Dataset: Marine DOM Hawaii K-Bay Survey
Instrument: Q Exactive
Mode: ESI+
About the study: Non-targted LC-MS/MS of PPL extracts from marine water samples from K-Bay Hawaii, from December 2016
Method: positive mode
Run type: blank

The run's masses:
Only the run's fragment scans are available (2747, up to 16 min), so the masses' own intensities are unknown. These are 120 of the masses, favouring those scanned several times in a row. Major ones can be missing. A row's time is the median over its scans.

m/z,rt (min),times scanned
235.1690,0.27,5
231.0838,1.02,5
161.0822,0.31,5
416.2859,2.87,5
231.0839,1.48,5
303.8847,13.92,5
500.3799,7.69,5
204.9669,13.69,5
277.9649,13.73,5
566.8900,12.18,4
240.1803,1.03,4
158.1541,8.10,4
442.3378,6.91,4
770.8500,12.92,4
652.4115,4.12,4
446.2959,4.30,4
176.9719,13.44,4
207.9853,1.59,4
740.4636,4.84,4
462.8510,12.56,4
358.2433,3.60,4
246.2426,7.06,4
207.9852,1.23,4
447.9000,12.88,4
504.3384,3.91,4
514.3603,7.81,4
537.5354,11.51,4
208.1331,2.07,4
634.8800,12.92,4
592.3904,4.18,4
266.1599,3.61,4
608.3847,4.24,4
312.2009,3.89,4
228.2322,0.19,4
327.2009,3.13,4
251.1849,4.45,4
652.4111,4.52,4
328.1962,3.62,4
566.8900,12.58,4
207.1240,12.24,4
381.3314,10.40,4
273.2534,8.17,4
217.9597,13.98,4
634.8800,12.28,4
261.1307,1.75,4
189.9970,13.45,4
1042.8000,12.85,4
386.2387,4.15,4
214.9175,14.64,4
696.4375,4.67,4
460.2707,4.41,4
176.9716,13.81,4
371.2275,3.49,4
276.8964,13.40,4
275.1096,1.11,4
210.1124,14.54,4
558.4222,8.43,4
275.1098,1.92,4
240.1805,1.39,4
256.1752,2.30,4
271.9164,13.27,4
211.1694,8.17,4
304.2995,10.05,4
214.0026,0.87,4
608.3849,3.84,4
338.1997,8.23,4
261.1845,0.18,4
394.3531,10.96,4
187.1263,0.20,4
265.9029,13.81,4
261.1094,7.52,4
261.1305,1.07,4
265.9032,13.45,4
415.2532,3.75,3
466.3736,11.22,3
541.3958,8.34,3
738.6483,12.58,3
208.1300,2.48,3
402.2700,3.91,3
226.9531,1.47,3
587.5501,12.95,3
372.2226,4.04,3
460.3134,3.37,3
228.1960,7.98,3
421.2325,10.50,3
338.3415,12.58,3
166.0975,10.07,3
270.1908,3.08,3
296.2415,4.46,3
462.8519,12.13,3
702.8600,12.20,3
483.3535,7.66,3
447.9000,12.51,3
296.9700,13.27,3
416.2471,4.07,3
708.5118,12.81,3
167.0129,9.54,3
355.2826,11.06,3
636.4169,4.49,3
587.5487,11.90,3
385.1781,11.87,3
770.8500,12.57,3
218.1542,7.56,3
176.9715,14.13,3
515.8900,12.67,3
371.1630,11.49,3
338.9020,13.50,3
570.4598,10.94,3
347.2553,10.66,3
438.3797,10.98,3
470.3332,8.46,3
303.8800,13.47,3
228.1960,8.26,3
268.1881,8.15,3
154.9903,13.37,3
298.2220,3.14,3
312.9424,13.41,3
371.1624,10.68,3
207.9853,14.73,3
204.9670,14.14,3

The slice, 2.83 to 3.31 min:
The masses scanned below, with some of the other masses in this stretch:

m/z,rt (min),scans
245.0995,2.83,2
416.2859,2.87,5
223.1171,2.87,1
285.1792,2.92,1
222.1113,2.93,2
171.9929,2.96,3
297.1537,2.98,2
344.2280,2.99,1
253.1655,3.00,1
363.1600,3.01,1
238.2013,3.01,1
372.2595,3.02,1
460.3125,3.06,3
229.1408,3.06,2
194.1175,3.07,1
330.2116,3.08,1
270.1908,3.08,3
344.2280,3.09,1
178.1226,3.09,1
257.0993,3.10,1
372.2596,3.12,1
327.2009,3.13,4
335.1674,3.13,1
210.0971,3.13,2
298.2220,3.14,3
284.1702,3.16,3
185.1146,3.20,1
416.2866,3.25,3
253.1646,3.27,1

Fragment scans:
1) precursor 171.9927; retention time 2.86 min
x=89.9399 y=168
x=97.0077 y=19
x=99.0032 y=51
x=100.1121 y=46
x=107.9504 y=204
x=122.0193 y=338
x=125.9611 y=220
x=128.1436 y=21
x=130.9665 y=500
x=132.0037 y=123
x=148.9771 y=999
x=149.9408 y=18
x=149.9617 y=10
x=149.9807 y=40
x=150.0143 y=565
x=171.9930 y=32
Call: Reads as inorganic or metal-containing ion.

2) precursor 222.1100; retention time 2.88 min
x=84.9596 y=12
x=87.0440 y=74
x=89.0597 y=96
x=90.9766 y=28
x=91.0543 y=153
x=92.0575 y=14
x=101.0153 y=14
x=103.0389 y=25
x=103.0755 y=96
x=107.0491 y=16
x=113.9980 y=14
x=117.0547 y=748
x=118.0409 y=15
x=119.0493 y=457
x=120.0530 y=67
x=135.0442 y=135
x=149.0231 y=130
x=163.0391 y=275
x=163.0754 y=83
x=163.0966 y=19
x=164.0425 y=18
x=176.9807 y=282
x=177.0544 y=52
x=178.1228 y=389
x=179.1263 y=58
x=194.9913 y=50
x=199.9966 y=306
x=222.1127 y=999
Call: Fragments with one fitting formula: 117.0547 C5H9O3+, 103.0755 C5H11O2+, 89.0597 C4H9O2+, 87.0440 C4H7O2+.

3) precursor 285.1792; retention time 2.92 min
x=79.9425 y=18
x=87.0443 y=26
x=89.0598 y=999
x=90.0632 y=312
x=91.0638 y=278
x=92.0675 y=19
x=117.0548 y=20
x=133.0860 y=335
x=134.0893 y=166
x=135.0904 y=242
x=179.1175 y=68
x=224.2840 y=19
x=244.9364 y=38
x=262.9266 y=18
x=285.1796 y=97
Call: Fragments with one fitting formula: 133.0860 C6H13O3+, 89.0598 C4H9O2+. Often a marker: 133.0860 (polyethylene glycol unit), 89.0598 (polyethylene glycol unit); isomers are possible.

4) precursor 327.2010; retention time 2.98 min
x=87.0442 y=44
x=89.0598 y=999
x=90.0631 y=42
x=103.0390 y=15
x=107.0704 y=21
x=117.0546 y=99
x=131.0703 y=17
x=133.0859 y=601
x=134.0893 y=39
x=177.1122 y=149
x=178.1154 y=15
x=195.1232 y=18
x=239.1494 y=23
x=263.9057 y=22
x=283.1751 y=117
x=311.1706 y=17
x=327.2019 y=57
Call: Ion formula C14H31O8+; adduct and structure open. Likely class: Organooxygen compounds.
Peaks:
- 87.0442 C4H7O2+
- 89.0598 C4H9O2+
- 117.0546 C5H9O3+
- 133.0859 C6H13O3+
- 177.1122 C8H17O4+
- 283.1751 C12H27O7+ loss of C2H4O
- 327.2019 precursor

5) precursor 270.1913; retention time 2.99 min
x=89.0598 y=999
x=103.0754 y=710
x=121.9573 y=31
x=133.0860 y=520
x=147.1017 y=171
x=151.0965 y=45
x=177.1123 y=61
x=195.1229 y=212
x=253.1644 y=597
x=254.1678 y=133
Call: [M+NH4]+ of C11H24O6: 2,5,8,11,14-Pentaoxahexadecan-16-ol, COCCOCCOCCOCCOCCO. Likely class: Organooxygen compounds.
Peaks:
- 89.0598 C4H9O2+
- 103.0754 C5H11O2+ (piece *CCOCCOC)
- 133.0860 C6H13O3+
- 147.1017 C7H15O3+ (piece *CCOCCOCCOC)
- 151.0965 C6H15O4+ (piece *OCCOCCOCCO)
- 177.1123 C8H17O4+
- 195.1229 C8H19O5+ (piece *OCCOCCOCCOCCO)
- 253.1644 C11H25O6+ loss of NH3
Chance of each structure for C11H24O6 [M+NH4]+:
- 0.94 2,5,8,11,14-Pentaoxahexadecan-16-ol, COCCOCCOCCOCCOCCO
- 0.06 something else

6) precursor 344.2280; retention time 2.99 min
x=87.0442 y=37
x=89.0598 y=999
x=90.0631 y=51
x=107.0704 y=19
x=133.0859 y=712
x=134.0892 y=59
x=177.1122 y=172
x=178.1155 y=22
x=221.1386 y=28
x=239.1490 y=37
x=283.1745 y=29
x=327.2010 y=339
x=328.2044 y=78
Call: [M+NH4]+ of C14H30O8: heptaethylene glycol, OCCOCCOCCOCCOCCOCCOCCO. Likely class: Organooxygen compounds.
Peaks:
- 89.0598 C4H9O2+ (piece *CCOCCO)
- 133.0859 C6H13O3+ (piece *CCOCCOCCO)
- 177.1122 C8H17O4+ (piece *CCOCCOCCOCCO)
- 327.2010 C14H31O8+ loss of NH3
Chance of each structure for C14H30O8 [M+NH4]+:
- 0.96 heptaethylene glycol, OCCOCCOCCOCCOCCOCCOCCO
- 0.04 something else

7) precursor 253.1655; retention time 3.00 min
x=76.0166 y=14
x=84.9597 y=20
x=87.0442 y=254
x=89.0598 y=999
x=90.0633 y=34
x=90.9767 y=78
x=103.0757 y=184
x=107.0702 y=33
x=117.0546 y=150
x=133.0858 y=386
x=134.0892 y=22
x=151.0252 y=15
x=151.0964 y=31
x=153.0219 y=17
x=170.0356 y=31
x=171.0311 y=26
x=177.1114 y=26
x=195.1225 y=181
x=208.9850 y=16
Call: C11H25O6+; most likely C11H24O6 as [M+H]+. No structure assigned. Likely class: Organooxygen compounds.
Peaks:
- 87.0442 C4H7O2+
- 89.0598 C4H9O2+
- 103.0757 C5H11O2+
- 117.0546 C5H9O3+
- 133.0858 C6H13O3+
- 195.1225 C8H19O5+ loss of C3H6O
Chance of each structure for C11H24O6 [M+H]+:
- 0.11 CC(CO)OCCOCCOCCOCCO (in silico)
- 0.89 something else

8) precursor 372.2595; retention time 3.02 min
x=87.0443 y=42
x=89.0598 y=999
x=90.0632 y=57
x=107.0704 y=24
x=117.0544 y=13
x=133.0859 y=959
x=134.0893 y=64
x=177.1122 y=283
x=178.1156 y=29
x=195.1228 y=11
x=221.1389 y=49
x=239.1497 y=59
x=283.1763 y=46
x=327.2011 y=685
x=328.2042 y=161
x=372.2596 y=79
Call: C16H38NO8+; most likely C16H34O8 as [M+NH4]+. No structure assigned. Likely class: Organooxygen compounds.
Peaks:
- 87.0443 C4H7O2+
- 89.0598 C4H9O2+
- 133.0859 C6H13O3+
- 177.1122 C8H17O4+
- 239.1497 C10H23O6+
- 283.1763 C12H27O7+ loss of C4H11NO
- 327.2011 C14H31O8+ loss of C2H7N
- 372.2596 precursor
Chance of each structure for C16H34O8 [M+NH4]+:
- 0.20 CCOCCOCCOCCOCCOCCOCCOCCO
- 0.80 something else

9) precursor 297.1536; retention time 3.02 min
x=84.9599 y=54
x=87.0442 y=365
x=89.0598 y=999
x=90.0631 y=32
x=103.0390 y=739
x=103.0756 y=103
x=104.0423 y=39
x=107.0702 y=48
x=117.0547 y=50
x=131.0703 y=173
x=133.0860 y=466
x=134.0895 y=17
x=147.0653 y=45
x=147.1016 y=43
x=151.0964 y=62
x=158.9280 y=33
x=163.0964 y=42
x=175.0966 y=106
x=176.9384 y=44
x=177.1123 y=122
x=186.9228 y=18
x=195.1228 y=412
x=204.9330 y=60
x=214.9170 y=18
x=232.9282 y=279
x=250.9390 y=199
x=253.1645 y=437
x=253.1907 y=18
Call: Reads as magnesium adduct ion (MgC17H23NO2+).

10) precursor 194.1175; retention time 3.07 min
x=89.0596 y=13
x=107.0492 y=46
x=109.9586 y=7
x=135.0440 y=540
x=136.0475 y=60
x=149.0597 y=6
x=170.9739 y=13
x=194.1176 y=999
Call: Ion formula C11H16NO2+; adduct and structure open.
Peaks:
- 107.0492 C7H7O+ loss of C4H9NO
- 135.0440 C8H7O2+ loss of C3H9N
- 194.1176 precursor

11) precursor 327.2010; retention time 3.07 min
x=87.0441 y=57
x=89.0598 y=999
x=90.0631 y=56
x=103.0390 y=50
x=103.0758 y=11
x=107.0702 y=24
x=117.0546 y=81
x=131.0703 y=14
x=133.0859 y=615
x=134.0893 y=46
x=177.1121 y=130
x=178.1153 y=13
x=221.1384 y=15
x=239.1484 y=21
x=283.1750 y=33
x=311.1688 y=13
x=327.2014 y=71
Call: Ion formula C14H31O8+; adduct and structure open. Likely class: Organooxygen compounds.
Peaks:
- 87.0441 C4H7O2+
- 89.0598 C4H9O2+
- 103.0390 C4H7O3+
- 117.0546 C5H9O3+
- 133.0859 C6H13O3+
- 177.1121 C8H17O4+
- 327.2014 precursor

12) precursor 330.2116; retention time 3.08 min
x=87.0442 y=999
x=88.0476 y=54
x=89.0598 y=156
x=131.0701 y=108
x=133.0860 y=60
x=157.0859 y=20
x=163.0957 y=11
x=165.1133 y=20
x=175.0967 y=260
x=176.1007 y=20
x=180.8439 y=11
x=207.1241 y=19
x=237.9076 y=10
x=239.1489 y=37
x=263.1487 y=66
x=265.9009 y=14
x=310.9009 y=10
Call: C13H32NO8+; most likely C13H28O8 as [M+NH4]+. No structure assigned. A better scan would help confirm this.
Peaks:
- 87.0442 C4H7O2+
- 89.0598 C4H9O2+
- 131.0701 C6H11O3+
- 133.0860 C6H13O3+
- 175.0967 C8H15O4+
- 263.1487 C12H23O6+

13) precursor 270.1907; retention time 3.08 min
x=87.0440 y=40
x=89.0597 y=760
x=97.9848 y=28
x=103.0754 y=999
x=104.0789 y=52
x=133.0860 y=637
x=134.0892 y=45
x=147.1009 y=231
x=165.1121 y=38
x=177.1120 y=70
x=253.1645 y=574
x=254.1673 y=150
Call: [M+NH4]+ of C11H24O6: 2,5,8,11,14-Pentaoxahexadecan-16-ol, COCCOCCOCCOCCOCCO. Likely class: Organooxygen compounds.
Peaks:
- 87.0440 C4H7O2+
- 89.0597 C4H9O2+
- 103.0754 C5H11O2+ (piece *CCOCCOC)
- 133.0860 C6H13O3+
- 147.1009 C7H15O3+ (piece *CCOCCOCCOC)
- 177.1120 C8H17O4+
- 253.1645 C11H25O6+ loss of NH3
Chance of each structure for C11H24O6 [M+NH4]+:
- 0.95 2,5,8,11,14-Pentaoxahexadecan-16-ol, COCCOCCOCCOCCOCCO
- 0.05 something else

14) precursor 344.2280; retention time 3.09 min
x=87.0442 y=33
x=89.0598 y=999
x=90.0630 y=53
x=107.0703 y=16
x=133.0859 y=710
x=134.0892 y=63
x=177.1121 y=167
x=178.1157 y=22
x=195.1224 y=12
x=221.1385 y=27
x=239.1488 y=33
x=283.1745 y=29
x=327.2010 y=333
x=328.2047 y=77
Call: [M+NH4]+ of C14H30O8: heptaethylene glycol, OCCOCCOCCOCCOCCOCCOCCO. Likely class: Organooxygen compounds.
Peaks:
- 89.0598 C4H9O2+ (piece *CCOCCO)
- 133.0859 C6H13O3+ (piece *CCOCCOCCO)
- 177.1121 C8H17O4+ (piece *CCOCCOCCOCCO)
- 327.2010 C14H31O8+ loss of NH3
Chance of each structure for C14H30O8 [M+NH4]+:
- 0.96 heptaethylene glycol, OCCOCCOCCOCCOCCOCCOCCO
- 0.04 something else

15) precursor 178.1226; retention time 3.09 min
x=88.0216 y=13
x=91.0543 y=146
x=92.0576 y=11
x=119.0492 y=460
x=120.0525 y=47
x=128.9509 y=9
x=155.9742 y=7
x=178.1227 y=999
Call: Ion formula C11H16NO+; adduct and structure open.
Peaks:
- 91.0543 C7H7+ loss of C4H9NO
- 119.0492 C8H7O+ loss of C3H9N
- 178.1227 precursor

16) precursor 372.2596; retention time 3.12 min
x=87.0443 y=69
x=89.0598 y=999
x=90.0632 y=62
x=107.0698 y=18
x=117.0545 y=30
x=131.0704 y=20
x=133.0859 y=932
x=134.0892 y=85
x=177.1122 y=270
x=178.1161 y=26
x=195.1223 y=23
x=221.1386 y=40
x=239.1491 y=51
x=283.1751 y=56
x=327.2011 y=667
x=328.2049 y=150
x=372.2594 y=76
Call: C16H38NO8+; most likely C16H34O8 as [M+NH4]+. No structure assigned. Likely class: Organooxygen compounds.
Peaks:
- 87.0443 C4H7O2+
- 89.0598 C4H9O2+
- 133.0859 C6H13O3+
- 177.1122 C8H17O4+
- 239.1491 C10H23O6+
- 283.1751 C12H27O7+ loss of C4H11NO
- 327.2011 C14H31O8+ loss of C2H7N
- 372.2594 precursor
Chance of each structure for C16H34O8 [M+NH4]+:
- 0.20 CCOCCOCCOCCOCCOCCOCCOCCO
- 0.80 something else

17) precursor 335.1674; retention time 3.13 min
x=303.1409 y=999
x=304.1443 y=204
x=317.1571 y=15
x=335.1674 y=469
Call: Comes out with scan 12, and the two masses fit one molecule, C13H28O8, as [M+NH4]+ there and [M+Na]+ here. That would make the ion C13H28NaO8+.
Peaks:
- 303.1409 C12H24NaO7+ loss of CH4O
- 335.1674 precursor
Chance of each structure for C13H28O8 [M+Na]+:
- 0.39 COC(OC)C(CO)(CO)CC(CO)(CO)C(OC)OC
- 0.61 something else

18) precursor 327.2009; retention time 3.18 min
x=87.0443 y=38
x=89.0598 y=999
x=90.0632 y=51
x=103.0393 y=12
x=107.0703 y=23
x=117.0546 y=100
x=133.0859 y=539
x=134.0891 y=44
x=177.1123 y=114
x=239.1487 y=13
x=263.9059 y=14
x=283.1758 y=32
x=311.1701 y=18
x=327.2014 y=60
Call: Ion formula C14H31O8+; adduct and structure open. Likely class: Organooxygen compounds.
Peaks:
- 89.0598 C4H9O2+
- 117.0546 C5H9O3+
- 133.0859 C6H13O3+
- 177.1123 C8H17O4+
- 327.2014 precursor

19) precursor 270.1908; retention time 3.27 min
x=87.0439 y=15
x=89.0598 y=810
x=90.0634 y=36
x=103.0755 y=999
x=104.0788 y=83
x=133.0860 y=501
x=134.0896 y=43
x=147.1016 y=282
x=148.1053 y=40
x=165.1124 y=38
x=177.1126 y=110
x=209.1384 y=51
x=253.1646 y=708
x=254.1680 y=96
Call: [M+NH4]+ of C11H24O6: 2,5,8,11,14-Pentaoxahexadecan-16-ol, COCCOCCOCCOCCOCCO. Likely class: Organooxygen compounds.
Peaks:
- 89.0598 C4H9O2+
- 103.0755 C5H11O2+ (piece *CCOCCOC)
- 133.0860 C6H13O3+
- 147.1016 C7H15O3+ (piece *CCOCCOCCOC)
- 177.1126 C8H17O4+
- 209.1384 C9H21O5+ loss of C2H7NO
- 253.1646 C11H25O6+ loss of NH3
Chance of each structure for C11H24O6 [M+NH4]+:
- 0.95 2,5,8,11,14-Pentaoxahexadecan-16-ol, COCCOCCOCCOCCOCCO
- 0.05 something else

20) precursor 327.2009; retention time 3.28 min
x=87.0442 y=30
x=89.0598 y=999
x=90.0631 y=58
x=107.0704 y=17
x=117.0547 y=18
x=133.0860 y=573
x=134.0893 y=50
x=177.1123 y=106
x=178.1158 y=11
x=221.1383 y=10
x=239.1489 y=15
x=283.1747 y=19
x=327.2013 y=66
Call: [M+H]+ of C14H30O8: heptaethylene glycol, OCCOCCOCCOCCOCCOCCOCCO. Likely class: Organooxygen compounds.
Peaks:
- 89.0598 C4H9O2+ (piece *CCOCCO)
- 133.0860 C6H13O3+ (piece *CCOCCOCCO)
- 177.1123 C8H17O4+ (piece *CCOCCOCCOCCO)
- 327.2013 precursor
Chance of each structure for C14H30O8 [M+H]+:
- 0.96 heptaethylene glycol, OCCOCCOCCOCCOCCOCCOCCO
- 0.04 something else

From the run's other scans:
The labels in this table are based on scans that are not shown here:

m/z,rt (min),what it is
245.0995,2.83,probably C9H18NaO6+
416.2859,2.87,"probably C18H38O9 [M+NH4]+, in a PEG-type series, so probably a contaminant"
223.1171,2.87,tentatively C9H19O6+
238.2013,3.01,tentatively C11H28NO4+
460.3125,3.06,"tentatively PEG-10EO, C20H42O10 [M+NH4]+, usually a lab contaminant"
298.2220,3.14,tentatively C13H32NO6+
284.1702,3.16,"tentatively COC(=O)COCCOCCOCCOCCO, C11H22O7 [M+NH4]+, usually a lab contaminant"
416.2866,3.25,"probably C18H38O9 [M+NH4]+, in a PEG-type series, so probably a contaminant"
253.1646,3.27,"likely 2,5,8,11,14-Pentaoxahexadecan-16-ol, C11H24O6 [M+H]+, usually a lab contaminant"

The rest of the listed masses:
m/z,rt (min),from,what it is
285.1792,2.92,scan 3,unlabelled
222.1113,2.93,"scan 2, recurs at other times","unlabelled (perhaps background, or a peak's tail)"
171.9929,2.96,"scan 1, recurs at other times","probably an inorganic or metal-containing ion (perhaps background, or a peak's tail)"
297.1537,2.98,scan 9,probably a magnesium adduct ion
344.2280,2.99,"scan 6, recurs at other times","heptaethylene glycol, C14H30O8 [M+NH4]+, usually a lab contaminant (perhaps background, or a peak's tail)"
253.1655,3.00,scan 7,probably C11H24O6 [M+H]+
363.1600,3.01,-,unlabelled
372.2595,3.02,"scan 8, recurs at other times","probably C16H34O8 [M+NH4]+ (perhaps background, or a peak's tail)"
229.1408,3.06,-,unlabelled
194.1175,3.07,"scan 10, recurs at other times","C11H16NO2+ (perhaps background, or a peak's tail)"
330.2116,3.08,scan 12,probably C13H28O8 [M+NH4]+
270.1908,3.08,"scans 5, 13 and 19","2,5,8,11,14-Pentaoxahexadecan-16-ol, C11H24O6 [M+NH4]+, usually a lab contaminant"
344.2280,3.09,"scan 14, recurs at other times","heptaethylene glycol, C14H30O8 [M+NH4]+, usually a lab contaminant (perhaps background, or a peak's tail)"
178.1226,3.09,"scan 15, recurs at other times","C11H16NO+ (perhaps background, or a peak's tail)"
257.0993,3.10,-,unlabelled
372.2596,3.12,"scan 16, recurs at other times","probably C16H34O8 [M+NH4]+ (perhaps background, or a peak's tail)"
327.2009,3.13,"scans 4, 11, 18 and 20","heptaethylene glycol, C14H30O8 [M+H]+, usually a lab contaminant"
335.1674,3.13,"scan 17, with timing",probably [M+Na]+ of the molecule that gives 330.2116 (C13H28O8)
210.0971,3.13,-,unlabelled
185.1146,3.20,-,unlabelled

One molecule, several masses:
- At 3.08 min, 2 masses probably come from one molecule, C13H28O8: 330.2116 [M+NH4]+ and 335.1674 [M+Na]+.